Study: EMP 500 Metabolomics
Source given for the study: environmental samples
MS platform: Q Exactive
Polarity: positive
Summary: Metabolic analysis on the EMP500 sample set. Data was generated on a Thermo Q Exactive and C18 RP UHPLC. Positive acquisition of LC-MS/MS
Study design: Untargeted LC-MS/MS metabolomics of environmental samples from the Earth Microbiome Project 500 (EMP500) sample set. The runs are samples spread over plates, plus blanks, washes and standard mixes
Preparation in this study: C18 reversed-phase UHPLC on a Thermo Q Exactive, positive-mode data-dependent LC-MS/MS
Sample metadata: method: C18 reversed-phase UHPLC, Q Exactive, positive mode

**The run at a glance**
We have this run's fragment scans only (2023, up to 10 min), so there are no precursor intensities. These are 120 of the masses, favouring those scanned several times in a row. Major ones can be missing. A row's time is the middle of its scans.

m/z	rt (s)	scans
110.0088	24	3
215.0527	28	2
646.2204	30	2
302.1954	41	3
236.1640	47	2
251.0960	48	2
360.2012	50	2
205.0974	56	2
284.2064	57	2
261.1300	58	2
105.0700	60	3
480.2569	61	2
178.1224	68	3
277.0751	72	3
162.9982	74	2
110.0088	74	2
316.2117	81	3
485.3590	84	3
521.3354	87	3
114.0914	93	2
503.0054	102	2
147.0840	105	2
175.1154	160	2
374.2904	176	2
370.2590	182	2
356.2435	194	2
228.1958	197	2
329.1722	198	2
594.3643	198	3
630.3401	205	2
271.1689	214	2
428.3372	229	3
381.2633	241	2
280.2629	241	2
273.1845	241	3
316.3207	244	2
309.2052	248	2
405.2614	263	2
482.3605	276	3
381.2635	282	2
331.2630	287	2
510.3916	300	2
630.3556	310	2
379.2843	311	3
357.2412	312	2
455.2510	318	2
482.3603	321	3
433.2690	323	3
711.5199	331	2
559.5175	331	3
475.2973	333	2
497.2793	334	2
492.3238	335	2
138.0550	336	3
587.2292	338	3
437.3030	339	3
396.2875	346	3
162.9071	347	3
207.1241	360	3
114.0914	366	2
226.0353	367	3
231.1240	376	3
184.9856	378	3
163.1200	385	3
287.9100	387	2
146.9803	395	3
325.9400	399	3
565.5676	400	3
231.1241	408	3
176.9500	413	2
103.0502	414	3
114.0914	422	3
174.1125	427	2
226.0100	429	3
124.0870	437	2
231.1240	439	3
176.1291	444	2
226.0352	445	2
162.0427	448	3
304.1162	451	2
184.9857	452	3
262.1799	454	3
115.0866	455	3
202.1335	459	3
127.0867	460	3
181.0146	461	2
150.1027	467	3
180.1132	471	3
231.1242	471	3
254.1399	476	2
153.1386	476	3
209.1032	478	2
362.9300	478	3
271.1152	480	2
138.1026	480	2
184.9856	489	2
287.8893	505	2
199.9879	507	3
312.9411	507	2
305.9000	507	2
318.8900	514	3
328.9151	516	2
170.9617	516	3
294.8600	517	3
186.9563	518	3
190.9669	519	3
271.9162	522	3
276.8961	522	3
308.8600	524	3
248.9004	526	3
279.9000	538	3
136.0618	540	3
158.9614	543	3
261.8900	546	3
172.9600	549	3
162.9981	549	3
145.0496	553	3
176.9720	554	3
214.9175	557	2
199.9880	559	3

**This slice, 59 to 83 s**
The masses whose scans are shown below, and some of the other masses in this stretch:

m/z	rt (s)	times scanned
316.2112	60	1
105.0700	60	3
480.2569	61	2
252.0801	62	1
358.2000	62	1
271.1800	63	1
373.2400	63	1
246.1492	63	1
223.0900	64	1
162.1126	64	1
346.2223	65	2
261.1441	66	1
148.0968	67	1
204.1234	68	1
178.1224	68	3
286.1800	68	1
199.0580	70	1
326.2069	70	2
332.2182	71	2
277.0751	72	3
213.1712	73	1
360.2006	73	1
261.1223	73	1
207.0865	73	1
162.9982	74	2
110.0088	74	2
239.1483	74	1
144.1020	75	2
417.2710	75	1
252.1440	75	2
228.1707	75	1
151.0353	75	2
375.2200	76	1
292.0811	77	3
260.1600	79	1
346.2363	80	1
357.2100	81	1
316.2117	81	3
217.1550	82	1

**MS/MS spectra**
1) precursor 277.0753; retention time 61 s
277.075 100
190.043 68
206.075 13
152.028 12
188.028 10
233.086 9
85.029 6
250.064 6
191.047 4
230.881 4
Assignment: Ion C12H13N4O2S+, likely [M+H]+ of C12H12N4O2S; structure open. (p = 0.82).
Structure candidates for C12H12N4O2S [M+H]+, most likely first:
- O=C1OCC2CN(c3ncnc4sccc34)CCN12, p=40%
- other, p=60%
Peaks:
- 85.029 C4H5O2+ loss of C8H8N4S
- 152.028 C6H6N3S+ loss of C6H7NO2
- 188.028 C9H6N3S+ loss of C3H7NO2
- 190.043 C9H8N3S+ loss of C3H5NO2
- 206.075 C10H12N3S+ loss of C2HNO2
- 233.086 C11H13N4S+ loss of CO2
- 250.064 C11H12N3O2S+ loss of HCN
- 277.075 C12H13N4O2S+ (precursor)

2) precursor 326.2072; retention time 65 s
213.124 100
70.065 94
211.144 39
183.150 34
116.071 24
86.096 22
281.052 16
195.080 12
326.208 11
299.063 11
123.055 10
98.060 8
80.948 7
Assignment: Formula candidates: C16H28N3O4+, score 0.52. If right, neutral C16H27N3O4, [M+H]+. If C16H28N3O4+: fragment formulas: 213.124 C10H17N2O3+, 211.144 C11H19N2O2+, 183.150 C10H19N2O+, 123.055 C6H7N2O+, 116.071 C5H10NO2+, 98.060 C5H8NO+, 86.096 C5H12N+, 70.065 C4H8N+. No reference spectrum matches. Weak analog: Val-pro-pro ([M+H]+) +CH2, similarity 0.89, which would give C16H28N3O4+.

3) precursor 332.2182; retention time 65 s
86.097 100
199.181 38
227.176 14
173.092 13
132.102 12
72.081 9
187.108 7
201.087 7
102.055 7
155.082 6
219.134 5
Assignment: Ion C15H30N3O5+, likely [M+H]+ of C15H29N3O5; structure open. (p = 0.97). Class: Polypeptides.
Structure candidates for C15H29N3O5 [M+H]+, most likely first:
- Ile-Ile-Ser, CCC(C)C(N)C(=O)NC(C(=O)NC(CO)C(=O)O)C(C)CC, p=9%
- Ile-Leu-Ser, CCC(C)C(N)C(=O)NC(CC(C)C)C(=O)NC(CO)C(=O)O, p=8%
- Leu-Ile-Ser, CCC(C)C(NC(=O)C(N)CC(C)C)C(=O)NC(CO)C(=O)O, p=7%
- Leu-Leu-Ser, CC(C)CC(N)C(=O)NC(CC(C)C)C(=O)NC(CO)C(=O)O, p=5%
- other, p=71%
Peaks:
- 72.081 C4H10N+
- 86.097 C5H12N+
- 102.055 C4H8NO2+
- 132.102 C6H14NO2+
- 155.082 C7H11N2O2+ loss of C8H19NO3
- 173.092 C7H13N2O3+ loss of C8H17NO2
- 187.108 C8H15N2O3+ loss of C7H15NO2
- 199.181 C11H23N2O+ loss of C4H7NO4
- 201.087 C8H13N2O4+ loss of C7H17NO
- 219.134 C9H19N2O4+ loss of C6H11NO
- 227.176 C12H23N2O2+ loss of C3H7NO3

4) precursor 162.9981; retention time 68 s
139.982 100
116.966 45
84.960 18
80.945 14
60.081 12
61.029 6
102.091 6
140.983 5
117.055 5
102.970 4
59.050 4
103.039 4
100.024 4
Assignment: Likely inorganic or metal-containing ion. This scan alone may not settle the call. (p = 0.78)

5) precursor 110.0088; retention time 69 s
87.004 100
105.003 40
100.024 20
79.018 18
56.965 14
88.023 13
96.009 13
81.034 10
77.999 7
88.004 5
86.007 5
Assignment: Reads as magnesium adduct ion (MgC3H4NO2+). (p = 0.94)

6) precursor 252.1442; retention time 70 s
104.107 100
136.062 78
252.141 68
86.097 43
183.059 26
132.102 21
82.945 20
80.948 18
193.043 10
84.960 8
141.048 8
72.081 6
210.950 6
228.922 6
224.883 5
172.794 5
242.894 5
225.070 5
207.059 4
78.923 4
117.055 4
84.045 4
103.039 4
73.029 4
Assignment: Fragments with one fitting formula: 132.102 C6H14NO2+, 104.107 C5H14NO+, 86.097 C5H12N+, 72.081 C4H10N+. Commonly read as 104.107 (choline), 86.097 (leucine or isoleucine immonium), though other structures fit. No formula scored well. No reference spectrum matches.

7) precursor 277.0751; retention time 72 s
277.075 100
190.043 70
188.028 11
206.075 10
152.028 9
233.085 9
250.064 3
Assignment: Ion C12H13N4O2S+, likely [M+H]+ of C12H12N4O2S; structure open. (p = 0.82).
Structure candidates for C12H12N4O2S [M+H]+, most likely first:
- O=C1OCC2CN(c3ncnc4sccc34)CCN12, p=40%
- other, p=60%
Peaks:
- 152.028 C6H6N3S+ loss of C6H7NO2
- 188.028 C9H6N3S+ loss of C3H7NO2
- 190.043 C9H8N3S+ loss of C3H5NO2
- 206.075 C10H12N3S+ loss of C2HNO2
- 233.085 C11H13N4S+ loss of CO2
- 250.064 C11H12N3O2S+ loss of HCN
- 277.075 C12H13N4O2S+ (precursor)

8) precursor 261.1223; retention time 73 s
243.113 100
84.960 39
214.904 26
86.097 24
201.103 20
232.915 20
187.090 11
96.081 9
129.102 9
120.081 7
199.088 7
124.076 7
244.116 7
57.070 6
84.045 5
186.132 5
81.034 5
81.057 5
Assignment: Precursor loses H2O to 243.113. Fragments with one fitting formula: 124.076 C7H10NO+, 120.081 C8H10N+, 96.081 C6H10N+, 86.097 C5H12N+, 84.045 C4H6NO+, 57.070 C4H9+. Commonly read as 86.097 (leucine or isoleucine immonium), though other structures fit. No formula scored well. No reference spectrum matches.

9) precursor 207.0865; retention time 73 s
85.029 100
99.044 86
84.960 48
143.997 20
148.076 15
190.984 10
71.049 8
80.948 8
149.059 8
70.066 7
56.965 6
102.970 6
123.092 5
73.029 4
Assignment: Ion formula probably C8H15O6+. (p = 0.76).
Structure candidates for C8H14O6 [M+H]+, most likely first:
- 2-O-acetyl-rhamnose, CC(=O)OC1C(O)OC(C)C(O)C1O, p=24%
- OCC1OCOC2C(CO)OCOC12, p=13%
- OCC(O)C1OCOC2COCOC21, p=11%
- other, p=52%
Peaks:
- 71.049 C4H7O+ loss of C4H8O5
- 73.029 C3H5O2+ loss of C5H10O4
- 85.029 C4H5O2+ loss of C4H10O4
- 99.044 C5H7O2+ loss of C3H8O4

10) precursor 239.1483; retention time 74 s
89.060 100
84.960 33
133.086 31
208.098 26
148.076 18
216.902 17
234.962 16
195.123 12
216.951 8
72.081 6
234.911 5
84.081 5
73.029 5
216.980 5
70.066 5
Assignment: Tentatively pentaethylene glycol, OCCOCCOCCOCCOCCO (C10H22O6, [M+H]+). (p = 0.68).
Structure candidates for C10H22O6 [M+H]+, most likely first:
- pentaethylene glycol, OCCOCCOCCOCCOCCO, p=68%
- other, p=32%
Peaks:
- 73.029 C3H5O2+
- 89.060 C4H9O2+ loss of C6H14O4
- 133.086 C6H13O3+ loss of C4H10O3
- 195.123 C8H19O5+ loss of C2H4O

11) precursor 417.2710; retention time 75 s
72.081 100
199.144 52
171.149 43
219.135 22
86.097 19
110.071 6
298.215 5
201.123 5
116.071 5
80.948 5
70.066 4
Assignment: Ion C19H37N4O6+, likely [M+H]+ of C19H36N4O6; structure open. (p = 0.95). Class: Polypeptides.
Structure candidates for C19H36N4O6 [M+H]+, most likely first:
- CCC(C)C(NC(=O)C(NC(=O)C(N)C(C)C)C(C)C)C(=O)NC(CO)C(=O)O (in silico), p=8%
- CC(C)CC(NC(=O)C(NC(=O)C(N)C(C)C)C(C)C)C(=O)NC(CO)C(=O)O (in silico), p=3%
- other, p=89%
Peaks:
- 70.066 C4H8N+
- 72.081 C4H10N+
- 86.097 C5H12N+
- 110.071 C5H8N3+
- 116.071 C5H10NO2+
- 171.149 C9H19N2O+
- 199.144 C10H19N2O2+
- 201.123 C9H17N2O3+
- 219.135 C9H19N2O4+ loss of C10H18N2O2

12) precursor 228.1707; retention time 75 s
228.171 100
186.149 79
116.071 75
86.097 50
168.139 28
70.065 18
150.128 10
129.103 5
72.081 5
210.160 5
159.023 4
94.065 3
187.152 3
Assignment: Ion formula probably C11H22N3O2+. (p = 0.73).
Peaks:
- 70.065 C4H8N+ loss of C7H14N2O2
- 72.081 C4H10N+ loss of C7H12N2O2
- 86.097 C5H12N+ loss of C6H10N2O2
- 94.065 C6H8N+ loss of C5H14N2O2
- 116.071 C5H10NO2+ loss of C6H12N2
- 129.103 C6H13N2O+ loss of C5H9NO
- 150.128 C10H16N+ loss of CH6N2O2
- 168.139 C10H18NO+ loss of CH4N2O
- 186.149 C10H20NO2+ loss of CH2N2
- 210.160 C11H20N3O+ loss of H2O
- 228.171 C11H22N3O2+ (precursor)

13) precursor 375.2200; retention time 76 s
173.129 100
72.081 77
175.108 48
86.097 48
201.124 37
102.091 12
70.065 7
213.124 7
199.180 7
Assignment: Fragments with one fitting formula: 86.097 C5H12N+, 72.081 C4H10N+, 70.065 C4H8N+. Commonly read as 86.097 (leucine or isoleucine immonium), though other structures fit. No formula scored well. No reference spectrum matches.

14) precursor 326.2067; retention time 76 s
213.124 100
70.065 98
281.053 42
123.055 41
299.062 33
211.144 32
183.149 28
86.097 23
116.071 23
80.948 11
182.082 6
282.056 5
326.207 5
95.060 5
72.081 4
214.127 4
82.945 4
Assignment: Fragments with one fitting formula: 116.071 C5H10NO2+, 86.097 C5H12N+, 70.065 C4H8N+. Commonly read as 86.097 (leucine or isoleucine immonium), 70.065 (proline immonium), though other structures fit. No formula scored well. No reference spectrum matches.

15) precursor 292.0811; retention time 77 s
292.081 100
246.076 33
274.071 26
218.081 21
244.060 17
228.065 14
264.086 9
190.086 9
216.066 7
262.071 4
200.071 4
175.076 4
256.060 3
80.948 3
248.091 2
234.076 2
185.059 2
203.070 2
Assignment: Ion C14H14NO6+, likely [M+H]+ of C14H13NO6; structure open. (p = 0.81).
Structure candidates for C14H13NO6 [M+H]+, most likely first:
- Lycoricidine, OC1=NC2C(=CC(O)C(O)C2O)c2cc3c(cc21)OCO3, p=8%
- CCC1C(=O)OCc2c1c(C(=O)O)c1n(c2=O)CCC1=O, p=4%
- other, p=88%
Peaks:
- 175.076 C11H11O2+ loss of C3H3NO4
- 185.059 C12H9O2+ loss of C2H5NO4
- 190.086 C11H12NO2+ loss of C3H2O4
- 200.071 C12H10NO2+ loss of C2H4O4
- 203.070 C12H11O3+ loss of C2H3NO3
- 216.066 C12H10NO3+ loss of C2H4O3
- 218.081 C12H12NO3+ loss of C2H2O3
- 228.065 C13H10NO3+ loss of CH2O2 + H2O
- 234.076 C12H12NO4+ loss of C2H2O2
- 244.060 C13H10NO4+ loss of CH4O2
- 246.076 C13H12NO4+ loss of CH2O2
- 248.091 C13H14NO4+ loss of CO2
- 256.060 C14H10NO4+ loss of 2 H2O
- 262.071 C13H12NO5+ loss of CH2O
- 264.086 C13H14NO5+ loss of CO
- 274.071 C14H12NO5+ loss of H2O
- 292.081 C14H14NO6+ (precursor)

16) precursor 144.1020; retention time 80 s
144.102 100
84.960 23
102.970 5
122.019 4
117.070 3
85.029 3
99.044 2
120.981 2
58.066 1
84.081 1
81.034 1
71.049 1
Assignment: Ion formula probably C7H14NO2+.

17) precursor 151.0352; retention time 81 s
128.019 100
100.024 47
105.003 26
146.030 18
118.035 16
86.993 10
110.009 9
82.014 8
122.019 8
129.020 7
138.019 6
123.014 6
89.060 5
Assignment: Reads as magnesium adduct ion (MgC5H7N2O2+). (p = 0.79)

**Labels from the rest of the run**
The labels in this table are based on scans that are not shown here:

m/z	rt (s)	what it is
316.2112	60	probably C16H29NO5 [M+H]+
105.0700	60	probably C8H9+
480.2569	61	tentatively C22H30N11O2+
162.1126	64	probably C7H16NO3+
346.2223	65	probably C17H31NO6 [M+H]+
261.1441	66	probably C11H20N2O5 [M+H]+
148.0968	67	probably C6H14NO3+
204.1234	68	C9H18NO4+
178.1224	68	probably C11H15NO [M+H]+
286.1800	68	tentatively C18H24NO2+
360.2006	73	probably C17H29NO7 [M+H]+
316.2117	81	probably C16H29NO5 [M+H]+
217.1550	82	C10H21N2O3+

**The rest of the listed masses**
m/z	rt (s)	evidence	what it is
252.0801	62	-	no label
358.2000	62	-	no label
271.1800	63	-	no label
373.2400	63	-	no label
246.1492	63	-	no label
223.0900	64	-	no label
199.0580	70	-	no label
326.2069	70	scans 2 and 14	no label
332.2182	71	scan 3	probably C15H29N3O5 [M+H]+
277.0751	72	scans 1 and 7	probably C12H12N4O2S [M+H]+
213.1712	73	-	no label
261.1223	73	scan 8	no label
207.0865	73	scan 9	tentatively C8H15O6+
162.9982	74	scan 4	probably an inorganic or metal-containing ion
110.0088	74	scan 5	probably a magnesium adduct ion
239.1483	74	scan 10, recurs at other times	tentatively pentaethylene glycol, C10H22O6 [M+H]+, usually a lab contaminant (perhaps background, or a peak's tail)
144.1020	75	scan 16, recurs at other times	tentatively C7H14NO2+ (perhaps background, or a peak's tail)
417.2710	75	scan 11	probably C19H36N4O6 [M+H]+
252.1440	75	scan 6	no label
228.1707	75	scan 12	tentatively C11H22N3O2+
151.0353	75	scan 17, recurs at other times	probably a magnesium adduct ion (perhaps background, or a peak's tail)
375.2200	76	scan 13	no label
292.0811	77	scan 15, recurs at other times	probably C14H13NO6 [M+H]+ (perhaps background, or a peak's tail)
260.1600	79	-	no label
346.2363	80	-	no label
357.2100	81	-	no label